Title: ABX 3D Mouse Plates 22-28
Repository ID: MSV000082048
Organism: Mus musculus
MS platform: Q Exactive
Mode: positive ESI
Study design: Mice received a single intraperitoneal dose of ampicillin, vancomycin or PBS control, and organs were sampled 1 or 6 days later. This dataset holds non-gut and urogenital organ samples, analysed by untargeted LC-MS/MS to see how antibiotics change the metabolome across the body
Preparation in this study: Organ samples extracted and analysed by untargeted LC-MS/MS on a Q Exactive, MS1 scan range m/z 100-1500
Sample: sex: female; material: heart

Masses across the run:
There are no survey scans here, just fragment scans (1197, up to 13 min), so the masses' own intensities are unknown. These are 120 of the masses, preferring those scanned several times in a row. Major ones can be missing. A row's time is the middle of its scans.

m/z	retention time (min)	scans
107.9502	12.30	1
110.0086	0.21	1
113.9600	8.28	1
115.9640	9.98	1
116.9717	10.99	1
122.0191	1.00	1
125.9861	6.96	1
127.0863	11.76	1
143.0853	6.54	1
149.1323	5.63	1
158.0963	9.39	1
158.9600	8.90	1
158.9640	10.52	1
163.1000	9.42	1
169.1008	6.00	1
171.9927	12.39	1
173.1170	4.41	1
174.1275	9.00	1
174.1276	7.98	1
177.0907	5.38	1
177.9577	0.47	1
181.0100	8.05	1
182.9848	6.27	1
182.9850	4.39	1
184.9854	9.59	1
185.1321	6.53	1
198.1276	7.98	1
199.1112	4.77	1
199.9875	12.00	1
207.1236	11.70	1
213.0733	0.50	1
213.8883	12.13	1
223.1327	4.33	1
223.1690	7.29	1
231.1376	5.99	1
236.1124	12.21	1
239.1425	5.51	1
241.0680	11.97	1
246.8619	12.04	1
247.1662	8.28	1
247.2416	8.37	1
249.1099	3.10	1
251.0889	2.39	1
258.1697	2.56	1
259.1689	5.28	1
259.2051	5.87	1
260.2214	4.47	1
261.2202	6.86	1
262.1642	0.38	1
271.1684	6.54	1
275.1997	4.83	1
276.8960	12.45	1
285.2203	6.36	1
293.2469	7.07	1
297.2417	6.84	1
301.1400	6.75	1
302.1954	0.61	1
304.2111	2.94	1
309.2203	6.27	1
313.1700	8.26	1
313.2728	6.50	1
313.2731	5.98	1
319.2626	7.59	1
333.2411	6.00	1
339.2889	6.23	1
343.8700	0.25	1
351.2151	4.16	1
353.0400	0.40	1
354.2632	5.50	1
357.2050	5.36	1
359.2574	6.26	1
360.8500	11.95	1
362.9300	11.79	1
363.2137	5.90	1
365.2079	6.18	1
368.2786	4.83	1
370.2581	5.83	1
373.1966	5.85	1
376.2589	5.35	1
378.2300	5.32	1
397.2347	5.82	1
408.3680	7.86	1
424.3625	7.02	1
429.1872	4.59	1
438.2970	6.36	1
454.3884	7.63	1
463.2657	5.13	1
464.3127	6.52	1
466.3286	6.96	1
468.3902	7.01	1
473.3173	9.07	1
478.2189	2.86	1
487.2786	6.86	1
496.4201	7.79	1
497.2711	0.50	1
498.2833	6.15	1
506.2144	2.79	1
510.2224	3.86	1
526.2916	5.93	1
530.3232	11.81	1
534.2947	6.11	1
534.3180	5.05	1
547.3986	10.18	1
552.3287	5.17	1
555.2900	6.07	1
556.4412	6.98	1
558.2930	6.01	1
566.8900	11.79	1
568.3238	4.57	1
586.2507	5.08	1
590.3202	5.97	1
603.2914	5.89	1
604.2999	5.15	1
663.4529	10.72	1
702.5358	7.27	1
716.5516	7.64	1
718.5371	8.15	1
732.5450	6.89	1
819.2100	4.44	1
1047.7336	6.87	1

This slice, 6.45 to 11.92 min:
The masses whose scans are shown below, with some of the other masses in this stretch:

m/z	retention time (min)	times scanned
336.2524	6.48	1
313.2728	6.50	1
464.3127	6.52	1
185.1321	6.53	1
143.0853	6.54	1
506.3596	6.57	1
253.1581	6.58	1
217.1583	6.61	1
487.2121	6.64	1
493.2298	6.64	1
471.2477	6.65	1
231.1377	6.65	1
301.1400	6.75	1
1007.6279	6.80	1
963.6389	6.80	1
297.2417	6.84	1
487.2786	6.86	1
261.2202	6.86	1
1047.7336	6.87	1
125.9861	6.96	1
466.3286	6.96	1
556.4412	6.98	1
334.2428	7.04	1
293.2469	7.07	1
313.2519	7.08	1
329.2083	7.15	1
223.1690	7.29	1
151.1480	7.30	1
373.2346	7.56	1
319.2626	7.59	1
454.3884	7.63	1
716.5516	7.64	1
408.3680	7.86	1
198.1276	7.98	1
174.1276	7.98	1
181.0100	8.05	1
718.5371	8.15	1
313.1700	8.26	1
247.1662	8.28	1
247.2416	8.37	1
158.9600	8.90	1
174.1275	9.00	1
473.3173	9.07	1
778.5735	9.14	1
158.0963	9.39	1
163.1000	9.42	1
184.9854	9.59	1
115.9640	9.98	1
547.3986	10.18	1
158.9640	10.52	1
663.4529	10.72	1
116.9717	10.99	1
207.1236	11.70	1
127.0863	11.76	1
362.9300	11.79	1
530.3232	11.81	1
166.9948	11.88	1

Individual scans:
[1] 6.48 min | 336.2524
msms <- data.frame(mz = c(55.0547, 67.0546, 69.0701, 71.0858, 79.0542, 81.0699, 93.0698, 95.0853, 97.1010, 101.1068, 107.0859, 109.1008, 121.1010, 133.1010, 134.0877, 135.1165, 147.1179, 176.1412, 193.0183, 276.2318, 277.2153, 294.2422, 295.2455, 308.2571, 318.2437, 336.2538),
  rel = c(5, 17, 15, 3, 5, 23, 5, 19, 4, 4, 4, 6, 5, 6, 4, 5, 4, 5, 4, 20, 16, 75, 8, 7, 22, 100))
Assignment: Composition C20H34NO3+; not identified further. Confidence 0.99.
Peak assignments: m/z 55.0547 C4H7+ | m/z 67.0546 C5H7+ | m/z 69.0701 C5H9+ | m/z 71.0858 C5H11+ | m/z 79.0542 C6H7+ | m/z 81.0699 C6H9+ | m/z 93.0698 C7H9+ | m/z 95.0853 C7H11+ | m/z 97.1010 C7H13+ | m/z 107.0859 C8H11+ | m/z 109.1008 C8H13+ | m/z 121.1010 C9H13+ | m/z 133.1010 C10H13+ | m/z 135.1165 C10H15+ | m/z 276.2318 C18H30NO+ (loss of C2H4O2) | m/z 277.2153 C18H29O2+ (loss of C2H5NO) | m/z 294.2422 C18H32NO2+ (loss of C2H2O) | m/z 308.2571 C19H34NO2+ (loss of CO) | m/z 318.2437 C20H32NO2+ (loss of H2O) | m/z 336.2538 precursor

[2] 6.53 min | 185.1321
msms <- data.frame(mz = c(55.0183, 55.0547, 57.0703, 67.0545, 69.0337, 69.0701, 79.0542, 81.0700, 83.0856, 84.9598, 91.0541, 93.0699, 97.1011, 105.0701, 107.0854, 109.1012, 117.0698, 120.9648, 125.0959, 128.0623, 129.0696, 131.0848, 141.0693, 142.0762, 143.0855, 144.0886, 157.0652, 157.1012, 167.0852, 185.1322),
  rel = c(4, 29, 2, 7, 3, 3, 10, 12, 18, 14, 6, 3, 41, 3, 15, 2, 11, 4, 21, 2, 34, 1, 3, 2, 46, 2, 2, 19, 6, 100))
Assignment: Composition C14H17+; not identified further. Confidence 0.98.
Peak assignments: m/z 55.0547 C4H7+ (loss of C10H10) | m/z 57.0703 C4H9+ (loss of C10H8) | m/z 67.0545 C5H7+ (loss of C9H10) | m/z 69.0701 C5H9+ (loss of C9H8) | m/z 79.0542 C6H7+ (loss of C8H10) | m/z 81.0700 C6H9+ (loss of C8H8) | m/z 83.0856 C6H11+ (loss of C8H6) | m/z 91.0541 C7H7+ (loss of C7H10) | m/z 93.0699 C7H9+ (loss of C7H8) | m/z 97.1011 C7H13+ (loss of C7H4) | m/z 105.0701 C8H9+ (loss of C6H8) | m/z 107.0854 C8H11+ (loss of C6H6) | m/z 117.0698 C9H9+ (loss of C5H8) | m/z 129.0696 C10H9+ (loss of C4H8) | m/z 141.0693 C11H9+ (loss of C3H8) | m/z 143.0855 C11H11+ (loss of C3H6) | m/z 157.1012 C12H13+ (loss of C2H4) | m/z 185.1322 precursor

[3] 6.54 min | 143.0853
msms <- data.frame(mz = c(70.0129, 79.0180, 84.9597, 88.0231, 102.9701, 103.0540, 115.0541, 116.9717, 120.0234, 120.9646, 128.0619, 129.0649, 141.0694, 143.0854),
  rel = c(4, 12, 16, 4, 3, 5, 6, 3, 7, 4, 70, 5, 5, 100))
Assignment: Composition C11H11+; not identified further. May be an in-source fragment. Confidence 0.97.
Peak assignments: m/z 103.0540 C8H7+ (loss of C3H4) | m/z 115.0541 C9H7+ (loss of C2H4) | m/z 128.0619 C10H8+• | m/z 143.0854 precursor

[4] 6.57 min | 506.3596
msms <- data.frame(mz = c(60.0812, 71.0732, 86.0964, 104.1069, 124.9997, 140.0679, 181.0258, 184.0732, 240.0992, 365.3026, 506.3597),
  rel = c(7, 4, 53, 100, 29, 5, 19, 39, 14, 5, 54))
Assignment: Ion C26H53NO6P+, likely [M+H]+ of C26H52NO6P; structure open. Confidence 0.94. Class: Glycerophospholipids.
Peak assignments: m/z 60.0812 C3H10N+ | m/z 86.0964 C5H12N+ | m/z 104.1069 C5H14NO+ | m/z 124.9997 C2H6O4P+ | m/z 181.0258 C5H10O5P+ | m/z 184.0732 C5H15NO4P+ | m/z 240.0992 C8H19NO5P+ | m/z 506.3597 precursor

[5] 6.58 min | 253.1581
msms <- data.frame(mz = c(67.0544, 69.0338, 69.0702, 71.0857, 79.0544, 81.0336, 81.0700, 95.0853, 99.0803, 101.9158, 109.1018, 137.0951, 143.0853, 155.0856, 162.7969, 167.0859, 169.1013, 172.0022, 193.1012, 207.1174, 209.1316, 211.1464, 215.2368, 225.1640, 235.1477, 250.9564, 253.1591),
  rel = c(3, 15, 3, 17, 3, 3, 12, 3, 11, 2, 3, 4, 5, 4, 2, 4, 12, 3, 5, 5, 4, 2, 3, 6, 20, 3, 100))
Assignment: Composition C18H21O+; not identified further. Confidence 0.97.
Peak assignments: m/z 67.0544 C5H7+ (loss of C13H14O) | m/z 69.0338 C4H5O+ (loss of C14H16) | m/z 69.0702 C5H9+ (loss of C13H12O) | m/z 71.0857 C5H11+ (loss of C13H10O) | m/z 79.0544 C6H7+ (loss of C12H14O) | m/z 81.0336 C5H5O+ (loss of C13H16) | m/z 81.0700 C6H9+ (loss of C12H12O) | m/z 95.0853 C7H11+ (loss of C11H10O) | m/z 99.0803 C6H11O+ (loss of C12H10) | m/z 109.1018 C8H13+ (loss of C10H8O) | m/z 137.0951 C9H13O+ (loss of C9H8) | m/z 143.0853 C11H11+ (loss of C7H10O) | m/z 155.0856 C12H11+ (loss of C6H10O) | m/z 167.0859 C13H11+ (loss of C5H10O) | m/z 169.1013 C13H13+ (loss of C5H8O) | m/z 193.1012 C15H13+ (loss of C3H8O) | m/z 207.1174 C16H15+ (loss of C2H6O) | m/z 209.1316 C16H17+ (loss of C2H4O) | m/z 225.1640 C17H21+ (loss of CO) | m/z 235.1477 C18H19+ (loss of H2O) | m/z 253.1591 precursor

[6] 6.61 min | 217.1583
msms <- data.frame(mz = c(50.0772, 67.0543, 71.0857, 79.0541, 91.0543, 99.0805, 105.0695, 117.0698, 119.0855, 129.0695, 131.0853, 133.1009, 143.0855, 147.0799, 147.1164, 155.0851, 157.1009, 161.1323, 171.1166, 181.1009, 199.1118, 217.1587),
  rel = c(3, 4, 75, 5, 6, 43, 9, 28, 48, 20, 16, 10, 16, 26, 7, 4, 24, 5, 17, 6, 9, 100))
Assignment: Composition C15H21O+; not identified further. Confidence 1.00.
Peak assignments: m/z 67.0543 C5H7+ (loss of C10H14O) | m/z 71.0857 C5H11+ (loss of C10H10O) | m/z 79.0541 C6H7+ (loss of C9H14O) | m/z 91.0543 C7H7+ (loss of C8H14O) | m/z 99.0805 C6H11O+ (loss of C9H10) | m/z 105.0695 C8H9+ (loss of C7H12O) | m/z 117.0698 C9H9+ (loss of C6H12O) | m/z 119.0855 C9H11+ (loss of C6H10O) | m/z 129.0695 C10H9+ (loss of C5H12O) | m/z 131.0853 C10H11+ (loss of C5H10O) | m/z 133.1009 C10H13+ (loss of C5H8O) | m/z 143.0855 C11H11+ (loss of C4H10O) | m/z 147.0799 C10H11O+ (loss of C5H10) | m/z 147.1164 C11H15+ (loss of C4H6O) | m/z 155.0851 C12H11+ | m/z 157.1009 C12H13+ (loss of C3H8O) | m/z 161.1323 C12H17+ (loss of C3H4O) | m/z 171.1166 C13H15+ (loss of C2H6O) | m/z 217.1587 precursor

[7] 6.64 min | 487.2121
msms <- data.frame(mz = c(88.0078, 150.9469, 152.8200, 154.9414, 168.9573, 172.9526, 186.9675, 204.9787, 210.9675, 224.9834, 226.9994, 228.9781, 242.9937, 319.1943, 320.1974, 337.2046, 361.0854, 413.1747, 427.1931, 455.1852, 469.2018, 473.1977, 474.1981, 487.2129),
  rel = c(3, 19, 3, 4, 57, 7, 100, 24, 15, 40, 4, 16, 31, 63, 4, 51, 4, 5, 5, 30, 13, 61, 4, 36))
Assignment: Mass differences fit H2O to 469.2018, CH4O to 455.1852.

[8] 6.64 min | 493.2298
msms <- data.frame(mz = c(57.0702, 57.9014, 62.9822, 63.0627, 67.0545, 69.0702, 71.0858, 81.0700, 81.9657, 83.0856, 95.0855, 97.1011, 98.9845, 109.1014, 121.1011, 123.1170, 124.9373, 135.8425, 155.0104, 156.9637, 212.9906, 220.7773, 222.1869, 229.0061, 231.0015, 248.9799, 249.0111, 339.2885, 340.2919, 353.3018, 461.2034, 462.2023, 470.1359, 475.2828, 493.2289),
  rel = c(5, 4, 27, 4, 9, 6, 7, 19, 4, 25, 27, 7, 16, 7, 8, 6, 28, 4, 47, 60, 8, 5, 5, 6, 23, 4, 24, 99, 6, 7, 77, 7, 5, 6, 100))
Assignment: Mass differences fit CH4O to 461.2034. By mass alone: 123.1170 C9H15+, 121.1011 C9H13+, 109.1014 C8H13+, 97.1011 C7H13+, 95.0855 C7H11+, 83.0856 C6H11+, 81.0700 C6H9+, 71.0858 C5H11+, 69.0702 C5H9+, 67.0545 C5H7+, 57.0702 C4H9+.

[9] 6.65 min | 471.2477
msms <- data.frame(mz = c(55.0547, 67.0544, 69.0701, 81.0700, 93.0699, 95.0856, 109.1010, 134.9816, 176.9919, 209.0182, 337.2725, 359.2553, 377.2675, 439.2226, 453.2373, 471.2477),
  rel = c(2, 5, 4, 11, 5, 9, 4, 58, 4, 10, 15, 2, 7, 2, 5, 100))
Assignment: Tentatively CCCCCC=CCC=CCCCCCCCC(=O)OCC(O)COP(=O)(O)OC or a related isomer (C22H41O7P, [M+Na]+). Confidence 0.56. Class: Glycerophospholipids.
Peak assignments: m/z 67.0544 C5H7+ | m/z 69.0701 C5H9+ | m/z 81.0700 C6H9+ | m/z 93.0699 C7H9+ | m/z 95.0856 C7H11+ | m/z 109.1010 C8H13+ | m/z 134.9816 CH5NaO4P+ | m/z 176.9919 C3H7NaO5P+ | m/z 209.0182 C4H11NaO6P+ | m/z 377.2675 C21H38NaO4+ (loss of CH3O3P) | m/z 453.2373 C22H39NaO6P+ (loss of H2O) | m/z 471.2477 precursor

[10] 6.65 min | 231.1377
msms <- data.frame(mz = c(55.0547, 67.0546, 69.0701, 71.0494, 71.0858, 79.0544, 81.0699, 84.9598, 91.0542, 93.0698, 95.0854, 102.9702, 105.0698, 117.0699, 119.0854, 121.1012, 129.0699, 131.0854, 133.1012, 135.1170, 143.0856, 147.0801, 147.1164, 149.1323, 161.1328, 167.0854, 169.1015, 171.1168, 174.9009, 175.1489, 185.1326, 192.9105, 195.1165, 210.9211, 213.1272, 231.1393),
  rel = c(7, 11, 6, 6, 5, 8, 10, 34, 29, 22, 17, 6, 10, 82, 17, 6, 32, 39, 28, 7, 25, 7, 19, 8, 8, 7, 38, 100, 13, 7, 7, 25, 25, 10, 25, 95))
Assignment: Composition C15H19O2+; not identified further. Confidence 1.00.
Peak assignments: m/z 55.0547 C4H7+ (loss of C11H12O2) | m/z 67.0546 C5H7+ (loss of C10H12O2) | m/z 69.0701 C5H9+ (loss of C10H10O2) | m/z 71.0494 C4H7O+ (loss of C11H12O) | m/z 71.0858 C5H11+ (loss of C10H8O2) | m/z 79.0544 C6H7+ (loss of C9H12O2) | m/z 81.0699 C6H9+ (loss of C9H10O2) | m/z 91.0542 C7H7+ (loss of C8H12O2) | m/z 93.0698 C7H9+ (loss of C8H10O2) | m/z 95.0854 C7H11+ (loss of C8H8O2) | m/z 105.0698 C8H9+ (loss of C7H10O2) | m/z 117.0699 C9H9+ (loss of C6H10O2) | m/z 119.0854 C9H11+ (loss of C6H8O2) | m/z 121.1012 C9H13+ (loss of C6H6O2) | m/z 129.0699 C10H9+ (loss of C5H10O2) | m/z 131.0854 C10H11+ (loss of C5H8O2) | m/z 133.1012 C10H13+ (loss of C5H6O2) | m/z 135.1170 C10H15+ (loss of C5H4O2) | m/z 143.0856 C11H11+ (loss of C4H8O2) | m/z 147.0801 C10H11O+ (loss of C5H8O) | m/z 147.1164 C11H15+ (loss of C4H4O2) | m/z 149.1323 C11H17+ (loss of C4H2O2) | m/z 161.1328 C12H17+ (loss of C3H2O2) | m/z 167.0854 C13H11+ | m/z 169.1015 C13H13+ (loss of C2H6O2) | m/z 171.1168 C13H15+ (loss of C2H4O2) | m/z 175.1489 C13H19+ (loss of C2O2) | m/z 185.1326 C14H17+ (loss of CH2O2) | m/z 195.1165 C15H15+ (loss of 2 H2O) | m/z 213.1272 C15H17O+ (loss of H2O) | m/z 231.1393 precursor

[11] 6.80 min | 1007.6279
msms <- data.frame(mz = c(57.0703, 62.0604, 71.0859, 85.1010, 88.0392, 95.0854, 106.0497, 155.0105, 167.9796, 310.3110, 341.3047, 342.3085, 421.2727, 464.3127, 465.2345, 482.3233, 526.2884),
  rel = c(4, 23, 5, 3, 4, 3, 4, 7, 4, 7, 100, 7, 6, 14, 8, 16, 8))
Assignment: By mass alone: 71.0859 C5H11+, 62.0604 C2H8NO+.

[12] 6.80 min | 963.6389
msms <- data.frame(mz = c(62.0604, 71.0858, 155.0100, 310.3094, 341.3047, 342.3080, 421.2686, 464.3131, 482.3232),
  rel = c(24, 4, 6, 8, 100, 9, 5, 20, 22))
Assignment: Composition C46H97N2O14P2+; not identified further. Confidence 0.96.
Peak assignments: m/z 62.0604 C2H8NO+ | m/z 155.0100 C3H8O5P+ | m/z 310.3094 C20H40NO+ | m/z 341.3047 C21H41O3+ | m/z 421.2686 C23H37N2O5+ | m/z 464.3131 C23H47NO6P+ | m/z 482.3232 C23H49NO7P+

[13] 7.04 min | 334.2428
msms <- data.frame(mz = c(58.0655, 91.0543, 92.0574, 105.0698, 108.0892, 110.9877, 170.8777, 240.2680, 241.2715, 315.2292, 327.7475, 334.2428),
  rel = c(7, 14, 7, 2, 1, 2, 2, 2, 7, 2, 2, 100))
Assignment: By mass alone: 105.0698 C8H9+, 91.0543 C7H7+, 58.0655 C3H8N+. Often a marker: 91.0543 (benzyl or tropylium); isomers are possible.

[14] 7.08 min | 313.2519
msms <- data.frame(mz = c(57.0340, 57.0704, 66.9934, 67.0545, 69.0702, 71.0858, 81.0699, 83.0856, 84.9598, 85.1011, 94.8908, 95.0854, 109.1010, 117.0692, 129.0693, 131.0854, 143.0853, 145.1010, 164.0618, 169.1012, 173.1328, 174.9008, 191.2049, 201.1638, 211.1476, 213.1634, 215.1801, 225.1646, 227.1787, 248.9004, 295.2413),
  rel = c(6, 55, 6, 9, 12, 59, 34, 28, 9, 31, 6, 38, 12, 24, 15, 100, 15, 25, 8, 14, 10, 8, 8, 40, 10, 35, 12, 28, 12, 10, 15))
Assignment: Composition C22H33O+; not identified further. Confidence 0.94.
Peak assignments: m/z 57.0340 C3H5O+ | m/z 57.0704 C4H9+ | m/z 67.0545 C5H7+ | m/z 69.0702 C5H9+ | m/z 71.0858 C5H11+ | m/z 81.0699 C6H9+ | m/z 83.0856 C6H11+ | m/z 85.1011 C6H13+ | m/z 95.0854 C7H11+ | m/z 109.1010 C8H13+ | m/z 117.0692 C9H9+ (loss of C13H24O) | m/z 129.0693 C10H9+ (loss of C12H24O) | m/z 131.0854 C10H11+ (loss of C12H22O) | m/z 143.0853 C11H11+ (loss of C11H22O) | m/z 145.1010 C11H13+ (loss of C11H20O) | m/z 169.1012 C13H13+ (loss of C9H20O) | m/z 173.1328 C13H17+ (loss of C9H16O) | m/z 201.1638 C15H21+ (loss of C7H12O) | m/z 211.1476 C16H19+ (loss of C6H14O) | m/z 213.1634 C16H21+ (loss of C6H12O) | m/z 215.1801 C16H23+ (loss of C6H10O) | m/z 225.1646 C17H21+ (loss of C5H12O) | m/z 227.1787 C17H23+ (loss of C5H10O) | m/z 295.2413 C22H31+ (loss of H2O)

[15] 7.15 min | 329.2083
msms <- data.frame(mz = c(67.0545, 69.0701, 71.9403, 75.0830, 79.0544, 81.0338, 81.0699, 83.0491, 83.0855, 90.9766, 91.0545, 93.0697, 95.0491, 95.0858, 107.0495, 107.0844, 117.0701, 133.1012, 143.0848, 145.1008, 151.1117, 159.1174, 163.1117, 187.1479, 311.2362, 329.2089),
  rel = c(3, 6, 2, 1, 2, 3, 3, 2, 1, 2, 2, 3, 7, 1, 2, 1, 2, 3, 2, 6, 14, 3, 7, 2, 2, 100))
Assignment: Composition C19H30NaO3+; not identified further. This ion alone may not settle the call. Confidence 0.96.
Peak assignments: m/z 67.0545 C5H7+ | m/z 69.0701 C5H9+ | m/z 79.0544 C6H7+ | m/z 81.0338 C5H5O+ | m/z 81.0699 C6H9+ | m/z 83.0491 C5H7O+ | m/z 83.0855 C6H11+ | m/z 91.0545 C7H7+ | m/z 93.0697 C7H9+ | m/z 95.0491 C6H7O+ | m/z 95.0858 C7H11+ | m/z 107.0495 C7H7O+ | m/z 117.0701 C9H9+ | m/z 133.1012 C10H13+ (loss of C9H17NaO3) | m/z 143.0848 C11H11+ | m/z 145.1008 C11H13+ (loss of C8H17NaO3) | m/z 151.1117 C10H15O+ (loss of C9H15NaO2) | m/z 159.1174 C12H15+ (loss of C7H15NaO3) | m/z 163.1117 C11H15O+ (loss of C8H15NaO2) | m/z 187.1479 C14H19+ (loss of C5H11NaO3) | m/z 329.2089 precursor

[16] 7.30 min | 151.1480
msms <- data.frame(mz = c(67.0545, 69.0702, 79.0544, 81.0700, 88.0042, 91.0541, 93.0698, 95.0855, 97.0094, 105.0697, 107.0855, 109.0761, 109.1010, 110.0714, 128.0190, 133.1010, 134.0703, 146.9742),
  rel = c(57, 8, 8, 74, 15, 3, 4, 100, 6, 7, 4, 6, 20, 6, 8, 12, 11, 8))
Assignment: Composition C11H19+; not identified further. Confidence 0.99.
Structure candidates for C11H20O [M+H-H2O]+, most likely first: CC=CC=CC(O)CCCCC (in silico): 0.04 | undeca-1,3-dien-5-ol, C=CC=CC(O)CCCCCC: 0.04 | something else: 0.92
Peak assignments: m/z 67.0545 C5H7+ (loss of C6H12) | m/z 69.0702 C5H9+ (loss of C6H10) | m/z 79.0544 C6H7+ (loss of C5H12) | m/z 81.0700 C6H9+ (loss of C5H10) | m/z 95.0855 C7H11+ (loss of C4H8) | m/z 109.1010 C8H13+ (loss of C3H6)

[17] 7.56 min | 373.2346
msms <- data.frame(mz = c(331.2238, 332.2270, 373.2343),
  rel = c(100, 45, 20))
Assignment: Tentative composition C21H34NaO4+. Confidence 0.50.
Structure candidates for C21H34O4 [M+Na]+, most likely first: 3alpha,11beta,17alpha-Trihydroxy-5beta-pregnan-20-one, CC(=O)C1(O)CCC2C3CCC4CC(O)CCC4(C)C3C(O)CC21C: 0.42 | something else: 0.58
Peak assignments: m/z 331.2238 C19H32NaO3+ (loss of C2H2O) | m/z 373.2343 precursor

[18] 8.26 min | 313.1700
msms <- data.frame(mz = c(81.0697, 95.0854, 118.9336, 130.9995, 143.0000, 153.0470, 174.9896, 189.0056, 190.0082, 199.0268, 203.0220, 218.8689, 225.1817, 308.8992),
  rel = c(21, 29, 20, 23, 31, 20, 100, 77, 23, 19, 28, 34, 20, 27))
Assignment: By mass alone: 95.0854 C7H11+, 81.0697 C6H9+.

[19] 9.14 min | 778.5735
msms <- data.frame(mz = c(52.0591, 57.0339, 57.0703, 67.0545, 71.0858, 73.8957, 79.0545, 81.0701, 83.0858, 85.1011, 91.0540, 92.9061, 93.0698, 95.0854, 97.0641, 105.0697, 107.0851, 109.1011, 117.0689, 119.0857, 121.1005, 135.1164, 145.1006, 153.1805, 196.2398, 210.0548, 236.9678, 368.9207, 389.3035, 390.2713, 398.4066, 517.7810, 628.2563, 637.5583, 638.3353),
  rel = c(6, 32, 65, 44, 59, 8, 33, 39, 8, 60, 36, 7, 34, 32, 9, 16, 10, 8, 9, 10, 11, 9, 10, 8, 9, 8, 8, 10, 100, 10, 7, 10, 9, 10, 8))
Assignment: Composition C45H81NO7P+; not identified further. Confidence 0.92. Class: Glycerophospholipids.
Peak assignments: m/z 57.0339 C3H5O+ | m/z 57.0703 C4H9+ | m/z 67.0545 C5H7+ | m/z 71.0858 C5H11+ | m/z 79.0545 C6H7+ | m/z 81.0701 C6H9+ | m/z 83.0858 C6H11+ | m/z 85.1011 C6H13+ | m/z 91.0540 C7H7+ | m/z 93.0698 C7H9+ | m/z 95.0854 C7H11+ | m/z 97.0641 C6H9O+ | m/z 105.0697 C8H9+ | m/z 107.0851 C8H11+ | m/z 109.1011 C8H13+ | m/z 117.0689 C9H9+ | m/z 119.0857 C9H11+ | m/z 121.1005 C9H13+ | m/z 135.1164 C10H15+ | m/z 145.1006 C11H13+ | m/z 210.0548 C13H8NO2+ | m/z 389.3035 C25H41O3+

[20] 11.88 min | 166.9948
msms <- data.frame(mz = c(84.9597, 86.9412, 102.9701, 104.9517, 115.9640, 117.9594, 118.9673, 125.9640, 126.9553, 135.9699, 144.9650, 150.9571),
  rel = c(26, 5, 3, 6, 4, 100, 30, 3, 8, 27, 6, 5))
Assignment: Reads as inorganic or metal-containing ion. Confidence 0.80.

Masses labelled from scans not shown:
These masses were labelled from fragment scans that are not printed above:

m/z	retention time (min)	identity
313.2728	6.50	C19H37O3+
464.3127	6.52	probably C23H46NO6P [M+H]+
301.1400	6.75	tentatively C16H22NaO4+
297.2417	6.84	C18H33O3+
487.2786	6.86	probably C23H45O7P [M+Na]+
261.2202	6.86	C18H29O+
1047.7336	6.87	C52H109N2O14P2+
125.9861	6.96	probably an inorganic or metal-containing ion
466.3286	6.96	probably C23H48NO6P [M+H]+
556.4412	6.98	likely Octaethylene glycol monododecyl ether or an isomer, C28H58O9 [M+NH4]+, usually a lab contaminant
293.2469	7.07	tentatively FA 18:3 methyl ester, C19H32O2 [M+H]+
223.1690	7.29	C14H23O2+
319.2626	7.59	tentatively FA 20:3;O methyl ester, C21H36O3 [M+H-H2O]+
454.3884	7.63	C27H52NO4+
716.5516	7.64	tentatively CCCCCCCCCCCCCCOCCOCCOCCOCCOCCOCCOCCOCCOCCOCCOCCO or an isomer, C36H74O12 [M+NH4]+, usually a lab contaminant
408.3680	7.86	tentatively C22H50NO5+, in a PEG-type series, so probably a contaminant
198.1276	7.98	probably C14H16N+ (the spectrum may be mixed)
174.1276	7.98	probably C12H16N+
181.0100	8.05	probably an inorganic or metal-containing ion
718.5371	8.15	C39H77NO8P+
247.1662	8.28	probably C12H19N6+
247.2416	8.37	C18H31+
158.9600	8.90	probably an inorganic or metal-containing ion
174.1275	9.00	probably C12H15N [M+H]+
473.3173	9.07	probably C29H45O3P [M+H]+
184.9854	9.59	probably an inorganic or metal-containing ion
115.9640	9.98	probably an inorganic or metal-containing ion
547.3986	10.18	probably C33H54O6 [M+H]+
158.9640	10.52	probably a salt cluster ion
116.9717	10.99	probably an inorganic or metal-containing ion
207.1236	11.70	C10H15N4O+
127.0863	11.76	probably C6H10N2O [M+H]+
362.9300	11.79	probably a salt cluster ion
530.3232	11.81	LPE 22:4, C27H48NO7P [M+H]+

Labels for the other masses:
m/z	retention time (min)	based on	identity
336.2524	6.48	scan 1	C20H34NO3+
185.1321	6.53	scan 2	C14H17+
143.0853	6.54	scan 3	probably C11H11+
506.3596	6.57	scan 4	probably C26H52NO6P [M+H]+
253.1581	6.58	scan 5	C18H21O+
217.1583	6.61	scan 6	C15H21O+
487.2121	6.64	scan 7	unlabelled
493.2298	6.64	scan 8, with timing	probably [M+2Na-H]+ of the molecule that gives 471.2477 (tentatively CCCCCC=CCC=CCCCCCCCC(=O)OCC(O)COP(=O)(O)OC or an isomer)
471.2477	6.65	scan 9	tentatively CCCCCC=CCC=CCCCCCCCC(=O)OCC(O)COP(=O)(O)OC or an isomer, C22H41O7P [M+Na]+
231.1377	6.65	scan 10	C15H19O2+
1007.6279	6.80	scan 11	unlabelled
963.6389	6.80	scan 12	C46H97N2O14P2+
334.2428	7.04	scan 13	unlabelled
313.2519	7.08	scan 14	C22H33O+
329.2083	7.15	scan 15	probably C19H30NaO3+
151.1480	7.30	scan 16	C11H19+
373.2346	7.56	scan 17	tentatively C21H34NaO4+
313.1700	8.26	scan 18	unlabelled
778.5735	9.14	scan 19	C45H81NO7P+
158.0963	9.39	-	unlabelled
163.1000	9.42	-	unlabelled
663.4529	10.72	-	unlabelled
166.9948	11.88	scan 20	probably an inorganic or metal-containing ion

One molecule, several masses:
- At 6.65 min, 2 masses probably come from one molecule, tentatively CCCCCC=CCC=CCCCCCCCC(=O)OCC(O)COP(=O)(O)OC or an isomer (C22H41O7P): 471.2477 [M+Na]+ and 493.2298 [M+2Na-H]+.